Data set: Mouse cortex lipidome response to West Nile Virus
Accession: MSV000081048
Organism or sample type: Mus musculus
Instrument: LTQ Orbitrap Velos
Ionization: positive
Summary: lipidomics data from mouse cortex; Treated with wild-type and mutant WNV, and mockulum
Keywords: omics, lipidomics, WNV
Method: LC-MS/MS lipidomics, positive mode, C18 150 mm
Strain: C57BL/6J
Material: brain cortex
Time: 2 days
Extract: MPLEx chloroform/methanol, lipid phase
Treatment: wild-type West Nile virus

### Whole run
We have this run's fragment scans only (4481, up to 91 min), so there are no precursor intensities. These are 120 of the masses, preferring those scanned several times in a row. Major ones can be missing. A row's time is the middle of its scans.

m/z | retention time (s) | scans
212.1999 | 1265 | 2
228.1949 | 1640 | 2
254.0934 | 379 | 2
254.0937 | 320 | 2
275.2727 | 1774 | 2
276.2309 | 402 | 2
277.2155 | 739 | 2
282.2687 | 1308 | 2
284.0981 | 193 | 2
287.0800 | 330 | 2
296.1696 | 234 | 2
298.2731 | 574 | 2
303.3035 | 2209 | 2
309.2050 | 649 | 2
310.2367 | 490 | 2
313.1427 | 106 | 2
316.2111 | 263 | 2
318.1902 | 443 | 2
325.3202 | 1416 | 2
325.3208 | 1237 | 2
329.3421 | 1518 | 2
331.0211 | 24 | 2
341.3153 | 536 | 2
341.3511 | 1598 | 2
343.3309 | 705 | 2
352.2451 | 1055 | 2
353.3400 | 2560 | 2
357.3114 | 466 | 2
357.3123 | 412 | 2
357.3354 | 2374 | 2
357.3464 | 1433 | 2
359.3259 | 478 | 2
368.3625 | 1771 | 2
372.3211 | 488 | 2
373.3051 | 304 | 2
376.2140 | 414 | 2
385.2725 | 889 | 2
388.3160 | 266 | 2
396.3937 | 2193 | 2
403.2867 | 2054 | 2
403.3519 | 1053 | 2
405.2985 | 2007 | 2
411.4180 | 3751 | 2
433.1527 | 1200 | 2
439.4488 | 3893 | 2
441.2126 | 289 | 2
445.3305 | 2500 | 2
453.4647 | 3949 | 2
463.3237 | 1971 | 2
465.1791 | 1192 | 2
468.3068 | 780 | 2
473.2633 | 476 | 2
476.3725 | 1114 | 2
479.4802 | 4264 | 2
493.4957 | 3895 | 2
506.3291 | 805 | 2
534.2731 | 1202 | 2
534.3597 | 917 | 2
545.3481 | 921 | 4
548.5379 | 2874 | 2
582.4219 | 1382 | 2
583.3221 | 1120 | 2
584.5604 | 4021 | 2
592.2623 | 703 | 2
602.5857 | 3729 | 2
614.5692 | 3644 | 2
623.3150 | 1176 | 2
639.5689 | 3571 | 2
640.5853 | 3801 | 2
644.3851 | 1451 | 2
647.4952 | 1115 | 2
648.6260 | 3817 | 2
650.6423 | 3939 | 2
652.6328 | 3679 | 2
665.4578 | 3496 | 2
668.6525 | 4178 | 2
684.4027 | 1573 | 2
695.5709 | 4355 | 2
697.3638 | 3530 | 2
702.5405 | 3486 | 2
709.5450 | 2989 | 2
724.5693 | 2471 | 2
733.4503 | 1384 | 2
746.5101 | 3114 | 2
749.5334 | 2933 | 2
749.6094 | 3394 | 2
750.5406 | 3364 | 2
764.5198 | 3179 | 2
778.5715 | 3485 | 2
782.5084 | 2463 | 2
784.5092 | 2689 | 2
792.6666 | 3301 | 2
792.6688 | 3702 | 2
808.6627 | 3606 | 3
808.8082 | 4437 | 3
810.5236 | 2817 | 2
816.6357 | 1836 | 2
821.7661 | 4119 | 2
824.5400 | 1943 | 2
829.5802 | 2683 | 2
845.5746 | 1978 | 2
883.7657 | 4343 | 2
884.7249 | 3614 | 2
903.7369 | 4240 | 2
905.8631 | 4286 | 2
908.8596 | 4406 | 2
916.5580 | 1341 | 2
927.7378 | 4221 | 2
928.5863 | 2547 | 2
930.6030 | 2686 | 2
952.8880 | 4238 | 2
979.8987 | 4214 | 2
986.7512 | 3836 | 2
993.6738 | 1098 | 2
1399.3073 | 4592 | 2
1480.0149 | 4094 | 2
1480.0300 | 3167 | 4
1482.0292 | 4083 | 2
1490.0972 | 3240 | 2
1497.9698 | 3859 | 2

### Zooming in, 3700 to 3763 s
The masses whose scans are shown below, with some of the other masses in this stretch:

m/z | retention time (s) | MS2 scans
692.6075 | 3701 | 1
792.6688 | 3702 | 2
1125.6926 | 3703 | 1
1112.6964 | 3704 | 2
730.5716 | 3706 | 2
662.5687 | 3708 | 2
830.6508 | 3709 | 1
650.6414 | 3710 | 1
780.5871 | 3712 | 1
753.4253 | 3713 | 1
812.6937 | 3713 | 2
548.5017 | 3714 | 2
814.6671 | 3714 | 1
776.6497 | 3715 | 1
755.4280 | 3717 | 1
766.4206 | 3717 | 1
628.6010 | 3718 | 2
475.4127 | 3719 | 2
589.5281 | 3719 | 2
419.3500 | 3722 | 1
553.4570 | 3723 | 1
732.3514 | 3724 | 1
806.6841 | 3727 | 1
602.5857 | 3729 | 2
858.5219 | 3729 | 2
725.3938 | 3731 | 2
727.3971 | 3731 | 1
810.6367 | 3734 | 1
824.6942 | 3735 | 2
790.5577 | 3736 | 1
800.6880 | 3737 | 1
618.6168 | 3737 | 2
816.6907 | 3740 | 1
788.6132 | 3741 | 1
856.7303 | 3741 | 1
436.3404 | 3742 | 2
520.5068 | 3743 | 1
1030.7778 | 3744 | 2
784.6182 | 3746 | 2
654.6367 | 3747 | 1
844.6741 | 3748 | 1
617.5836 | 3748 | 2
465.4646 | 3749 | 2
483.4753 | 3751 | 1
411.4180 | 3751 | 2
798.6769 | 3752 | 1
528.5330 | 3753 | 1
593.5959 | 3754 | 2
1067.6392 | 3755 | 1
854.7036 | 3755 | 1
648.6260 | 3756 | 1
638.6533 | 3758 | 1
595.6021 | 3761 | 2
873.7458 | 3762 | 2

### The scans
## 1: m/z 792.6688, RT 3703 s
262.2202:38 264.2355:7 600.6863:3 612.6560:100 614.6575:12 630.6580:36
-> Tentatively the lipid HexCer 42:2;O2 (C48H91NO8, [M+H-H2O]+). This scan alone may not settle the call. Confidence 0.57.
Peak formulas, by exact mass:
m/z 614.6575 C43H84N+

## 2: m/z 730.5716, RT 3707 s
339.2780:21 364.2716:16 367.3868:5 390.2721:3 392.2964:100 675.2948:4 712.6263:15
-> Composition C41H81NO7P+; not identified further. This scan alone may not settle the call.

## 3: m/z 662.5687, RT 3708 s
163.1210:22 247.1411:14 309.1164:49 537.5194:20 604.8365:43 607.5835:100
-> Composition C41H76NO5+; not identified further. This scan alone may not settle the call.

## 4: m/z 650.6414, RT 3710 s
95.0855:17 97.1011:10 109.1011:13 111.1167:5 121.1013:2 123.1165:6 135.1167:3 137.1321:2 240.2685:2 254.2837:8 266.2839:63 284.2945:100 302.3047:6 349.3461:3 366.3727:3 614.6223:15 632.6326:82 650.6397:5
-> Composition C42H84NO3+; not identified further. Confidence 1.00.
Peak formulas, by exact mass:
m/z 95.0855 C7H11+
m/z 97.1011 C7H13+
m/z 109.1011 C8H13+
m/z 111.1167 C8H15+
m/z 123.1165 C9H15+
m/z 254.2837 C17H36N+
m/z 266.2839 C18H36N+
m/z 284.2945 C18H38NO+
m/z 302.3047 C18H40NO2+
m/z 614.6223 C42H80NO+ (2 H2O lost)
m/z 632.6326 C42H82NO2+ (H2O lost)
m/z 650.6397 C42H84NO3+ precursor

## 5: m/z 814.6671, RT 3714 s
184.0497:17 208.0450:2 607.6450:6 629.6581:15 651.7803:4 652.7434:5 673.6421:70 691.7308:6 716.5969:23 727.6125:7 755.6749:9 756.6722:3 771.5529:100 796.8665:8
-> Best ion formula, uncertain: C47H93NO7P+. This scan alone may not settle the call. Confidence 0.72.
Peak formulas, by exact mass:
m/z 629.6581 C44H85O+
m/z 716.5969 C41H83NO6P+ (C6H10O lost)

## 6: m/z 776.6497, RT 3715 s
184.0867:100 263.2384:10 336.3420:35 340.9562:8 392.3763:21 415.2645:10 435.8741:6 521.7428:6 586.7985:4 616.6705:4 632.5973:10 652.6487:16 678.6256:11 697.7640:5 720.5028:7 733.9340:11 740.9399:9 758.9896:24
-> Best ion formula, uncertain: C44H91NO7P+. This scan alone may not settle the call.

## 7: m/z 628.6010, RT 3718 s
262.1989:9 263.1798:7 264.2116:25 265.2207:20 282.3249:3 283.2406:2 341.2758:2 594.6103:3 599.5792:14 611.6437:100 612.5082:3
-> Composition C42H78NO2+; not identified further. This scan alone may not settle the call. Some main peaks are unassigned, so the spectrum may be mixed.

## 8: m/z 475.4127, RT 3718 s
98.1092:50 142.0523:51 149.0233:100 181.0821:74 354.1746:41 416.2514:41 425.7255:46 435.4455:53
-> Best ion formula, uncertain: C31H55O3+.

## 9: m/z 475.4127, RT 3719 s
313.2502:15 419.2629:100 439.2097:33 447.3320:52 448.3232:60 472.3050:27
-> Best ion formula, uncertain: C31H55O3+. This scan alone may not settle the call.

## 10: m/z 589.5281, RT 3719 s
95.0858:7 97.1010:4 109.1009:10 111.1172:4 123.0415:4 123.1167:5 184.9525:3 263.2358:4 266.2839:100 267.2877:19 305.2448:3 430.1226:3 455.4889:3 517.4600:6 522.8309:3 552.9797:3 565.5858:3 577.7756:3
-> Tentative formulas, best first: C37H69N2O3+, score 0.64. The first would be C37H68N2O3 as [M+H]+. Assuming C37H69N2O3+: assigned product ions: 517.4600 C34H61O3+, 266.2839 C18H36N+, 123.1167 C9H15+, 111.1172 C8H15+, 109.1009 C8H13+, 97.1010 C7H13+, 95.0858 C7H11+. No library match.

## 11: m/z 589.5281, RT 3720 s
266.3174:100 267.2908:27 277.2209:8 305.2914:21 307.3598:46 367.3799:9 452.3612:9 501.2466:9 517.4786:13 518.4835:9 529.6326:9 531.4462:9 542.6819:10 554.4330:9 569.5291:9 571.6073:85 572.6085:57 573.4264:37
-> Best ion formula, uncertain: C37H69N2O3+. Another ion of the same compound would help confirm this.

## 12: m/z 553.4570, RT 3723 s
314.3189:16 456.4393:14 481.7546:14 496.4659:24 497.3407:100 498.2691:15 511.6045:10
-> Best ion formula, uncertain: C35H62NaO3+. Another ion of the same compound would help confirm this.

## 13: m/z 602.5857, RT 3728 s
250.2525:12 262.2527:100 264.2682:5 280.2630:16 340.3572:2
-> Tentatively the lipid Cer 40:2;O2 (C40H77NO3, [M+H-H2O]+). Confidence 0.67.
Peak formulas, by exact mass:
m/z 250.2525 C17H32N+
m/z 262.2527 C18H32N+
m/z 264.2682 C18H34N+
m/z 280.2630 C18H34NO+

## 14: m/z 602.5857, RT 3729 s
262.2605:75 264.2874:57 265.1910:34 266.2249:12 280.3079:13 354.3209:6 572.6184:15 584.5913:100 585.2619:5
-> Composition C40H76NO2+; not identified further. This scan alone may not settle the call. Some main peaks are unassigned, so the spectrum may be mixed.

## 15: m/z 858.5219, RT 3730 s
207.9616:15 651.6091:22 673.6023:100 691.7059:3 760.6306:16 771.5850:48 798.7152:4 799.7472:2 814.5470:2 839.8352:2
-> Composition C46H78NNaO10P+; not identified further. This scan alone may not settle the call. Some main peaks are unassigned, so the spectrum may be mixed.

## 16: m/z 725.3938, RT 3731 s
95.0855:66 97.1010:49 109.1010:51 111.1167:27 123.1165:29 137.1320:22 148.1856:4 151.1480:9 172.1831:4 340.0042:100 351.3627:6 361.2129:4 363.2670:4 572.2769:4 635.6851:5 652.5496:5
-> By mass alone: 151.1480 C11H19+, 137.1320 C10H17+, 123.1165 C9H15+, 111.1167 C8H15+, 109.1010 C8H13+, 97.1010 C7H13+, 95.0855 C7H11+. Formula: undetermined. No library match.

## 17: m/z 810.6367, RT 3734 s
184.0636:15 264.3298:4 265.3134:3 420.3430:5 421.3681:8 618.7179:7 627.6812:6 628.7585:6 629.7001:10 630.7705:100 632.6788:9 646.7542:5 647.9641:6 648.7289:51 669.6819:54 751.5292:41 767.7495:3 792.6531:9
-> Best ion formula, uncertain: C47H89NO7P+. This scan alone may not settle the call.

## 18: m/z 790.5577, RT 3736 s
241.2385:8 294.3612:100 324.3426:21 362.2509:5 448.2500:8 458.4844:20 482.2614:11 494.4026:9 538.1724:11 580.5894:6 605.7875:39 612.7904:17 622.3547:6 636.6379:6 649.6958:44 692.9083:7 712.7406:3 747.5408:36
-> Composition C42H81NO10P+; not identified further. This scan alone may not settle the call.

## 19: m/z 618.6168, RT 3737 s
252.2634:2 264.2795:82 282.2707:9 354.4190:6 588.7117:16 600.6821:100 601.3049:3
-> Composition C41H80NO2+; not identified further. This scan alone may not settle the call. Some main peaks are unassigned, so the spectrum may be mixed.

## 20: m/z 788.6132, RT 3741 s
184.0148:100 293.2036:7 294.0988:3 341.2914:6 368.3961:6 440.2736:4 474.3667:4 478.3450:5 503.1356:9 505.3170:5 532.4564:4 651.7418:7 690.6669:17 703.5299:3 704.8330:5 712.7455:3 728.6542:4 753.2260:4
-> Likely the lipid PC 36:1 (C44H86NO8P, [M+H]+). Confidence 0.71.
Peak formulas, by exact mass:
m/z 184.0148 C7H7NO3P+

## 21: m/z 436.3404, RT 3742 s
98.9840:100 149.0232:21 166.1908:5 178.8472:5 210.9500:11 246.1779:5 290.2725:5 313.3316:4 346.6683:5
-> Best ion formula, uncertain: C26H46NO4+. Some main peaks are unassigned, so the spectrum may be mixed.

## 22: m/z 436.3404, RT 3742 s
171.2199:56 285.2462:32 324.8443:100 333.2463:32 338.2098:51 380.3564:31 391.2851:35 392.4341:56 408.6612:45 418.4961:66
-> Best ion formula, uncertain: C26H46NO4+.

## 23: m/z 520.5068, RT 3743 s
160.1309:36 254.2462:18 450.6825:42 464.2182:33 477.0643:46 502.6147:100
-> Best ion formula, uncertain: C34H66NO2+.

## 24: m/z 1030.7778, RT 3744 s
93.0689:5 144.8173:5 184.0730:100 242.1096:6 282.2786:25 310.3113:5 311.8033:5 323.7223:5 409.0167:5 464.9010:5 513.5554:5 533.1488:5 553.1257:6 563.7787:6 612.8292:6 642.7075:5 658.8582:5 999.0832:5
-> Likely the lipid PS 55:5 (C61H110NO10P, [M+H-H2O]+). Confidence 0.71.
Peak formulas, by exact mass:
m/z 93.0689 C7H9+
m/z 184.0730 C5H15NO4P+
m/z 282.2786 C18H36NO+
m/z 310.3113 C20H40NO+

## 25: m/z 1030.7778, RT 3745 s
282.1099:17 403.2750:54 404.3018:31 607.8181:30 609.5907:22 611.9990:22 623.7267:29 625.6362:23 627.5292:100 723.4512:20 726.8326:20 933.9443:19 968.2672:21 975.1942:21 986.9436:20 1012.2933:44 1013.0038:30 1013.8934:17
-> Best ion formula, uncertain: C61H109NO9P+. This scan alone may not settle the call.

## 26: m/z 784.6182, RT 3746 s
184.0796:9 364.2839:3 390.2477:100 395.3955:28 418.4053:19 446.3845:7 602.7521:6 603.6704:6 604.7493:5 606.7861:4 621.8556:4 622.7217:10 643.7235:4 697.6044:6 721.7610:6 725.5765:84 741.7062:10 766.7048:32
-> Best ion formula, uncertain: C45H87NO7P+.

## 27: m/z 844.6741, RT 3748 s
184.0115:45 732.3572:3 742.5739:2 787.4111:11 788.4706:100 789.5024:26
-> Best ion formula, uncertain: C48H95NO8P+. This scan alone may not settle the call.

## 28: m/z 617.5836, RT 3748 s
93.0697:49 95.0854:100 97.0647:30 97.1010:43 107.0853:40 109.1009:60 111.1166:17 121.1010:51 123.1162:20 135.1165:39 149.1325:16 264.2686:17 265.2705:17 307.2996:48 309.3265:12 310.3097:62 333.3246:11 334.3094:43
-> By mass alone: 149.1325 C11H17+, 135.1165 C10H15+, 123.1162 C9H15+, 121.1010 C9H13+, 111.1166 C8H15+, 109.1009 C8H13+, 107.0853 C8H11+, 97.1010 C7H13+, 97.0647 C6H9O+, 95.0854 C7H11+, 93.0697 C7H9+. Formula: undetermined. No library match.

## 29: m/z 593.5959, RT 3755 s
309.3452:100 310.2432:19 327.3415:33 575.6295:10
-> Best ion formula, uncertain: C38H77N2O2+. Some main peaks are unassigned, so the spectrum may be mixed.

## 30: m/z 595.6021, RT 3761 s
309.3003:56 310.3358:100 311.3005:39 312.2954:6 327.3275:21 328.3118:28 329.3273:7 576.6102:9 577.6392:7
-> Best ion formula, uncertain: C38H77N2O2+. The selected precursor is its M+2 isotope peak.

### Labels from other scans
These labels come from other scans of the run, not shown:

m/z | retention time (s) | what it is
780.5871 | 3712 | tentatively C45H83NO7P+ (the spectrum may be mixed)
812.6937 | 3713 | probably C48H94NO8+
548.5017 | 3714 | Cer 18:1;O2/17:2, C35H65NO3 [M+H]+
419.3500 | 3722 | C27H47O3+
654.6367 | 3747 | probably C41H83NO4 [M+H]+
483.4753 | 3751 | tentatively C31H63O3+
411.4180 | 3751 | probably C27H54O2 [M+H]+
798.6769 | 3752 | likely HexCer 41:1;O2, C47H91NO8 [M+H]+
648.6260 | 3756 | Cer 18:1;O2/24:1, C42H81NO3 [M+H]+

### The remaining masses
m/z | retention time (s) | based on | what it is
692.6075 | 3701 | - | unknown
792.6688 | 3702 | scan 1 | tentatively HexCer 42:2;O2, C48H91NO8 [M+H-H2O]+
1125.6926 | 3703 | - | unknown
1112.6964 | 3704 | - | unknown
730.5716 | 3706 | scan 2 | probably C41H81NO7P+
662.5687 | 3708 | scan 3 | probably C41H76NO5+
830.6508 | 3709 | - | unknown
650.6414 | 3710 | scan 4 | C42H84NO3+
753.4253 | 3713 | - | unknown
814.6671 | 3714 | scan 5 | tentatively C47H93NO7P+
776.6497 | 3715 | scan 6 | tentatively C44H91NO7P+
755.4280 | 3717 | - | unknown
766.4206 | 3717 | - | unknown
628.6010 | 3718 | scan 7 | probably C42H78NO2+ (the spectrum may be mixed)
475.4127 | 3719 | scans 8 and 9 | tentatively C31H55O3+
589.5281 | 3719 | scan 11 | tentatively C37H69N2O3+
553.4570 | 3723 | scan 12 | tentatively C35H62NaO3+
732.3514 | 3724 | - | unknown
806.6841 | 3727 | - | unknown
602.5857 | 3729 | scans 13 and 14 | tentatively Cer 40:2;O2, C40H77NO3 [M+H-H2O]+
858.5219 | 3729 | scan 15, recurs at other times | probably C46H78NNaO10P+ (the spectrum may be mixed) (perhaps background, or a peak's tail)
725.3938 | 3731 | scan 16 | unknown
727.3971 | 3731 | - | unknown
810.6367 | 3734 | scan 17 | tentatively C47H89NO7P+
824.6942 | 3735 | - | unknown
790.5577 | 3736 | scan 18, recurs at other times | probably C42H81NO10P+ (perhaps background, or a peak's tail)
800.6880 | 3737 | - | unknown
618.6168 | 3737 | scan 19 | probably C41H80NO2+ (the spectrum may be mixed)
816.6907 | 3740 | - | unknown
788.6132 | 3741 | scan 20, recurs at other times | likely PC 36:1, C44H86NO8P [M+H]+ (perhaps background, or a peak's tail)
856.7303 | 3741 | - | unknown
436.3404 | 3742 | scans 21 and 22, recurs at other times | tentatively C26H46NO4+ (the spectrum may be mixed) (perhaps background, or a peak's tail)
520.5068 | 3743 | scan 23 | tentatively C34H66NO2+
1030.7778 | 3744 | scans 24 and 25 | likely PS 55:5, C61H110NO10P [M+H-H2O]+
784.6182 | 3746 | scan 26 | tentatively C45H87NO7P+
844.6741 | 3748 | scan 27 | tentatively C48H95NO8P+
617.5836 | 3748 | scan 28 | unknown
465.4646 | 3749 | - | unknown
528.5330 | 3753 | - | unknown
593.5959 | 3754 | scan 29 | tentatively C38H77N2O2+ (the spectrum may be mixed)
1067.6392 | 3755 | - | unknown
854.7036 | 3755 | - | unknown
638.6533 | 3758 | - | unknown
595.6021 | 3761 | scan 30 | perhaps an isotope peak of C38H77N2O2+
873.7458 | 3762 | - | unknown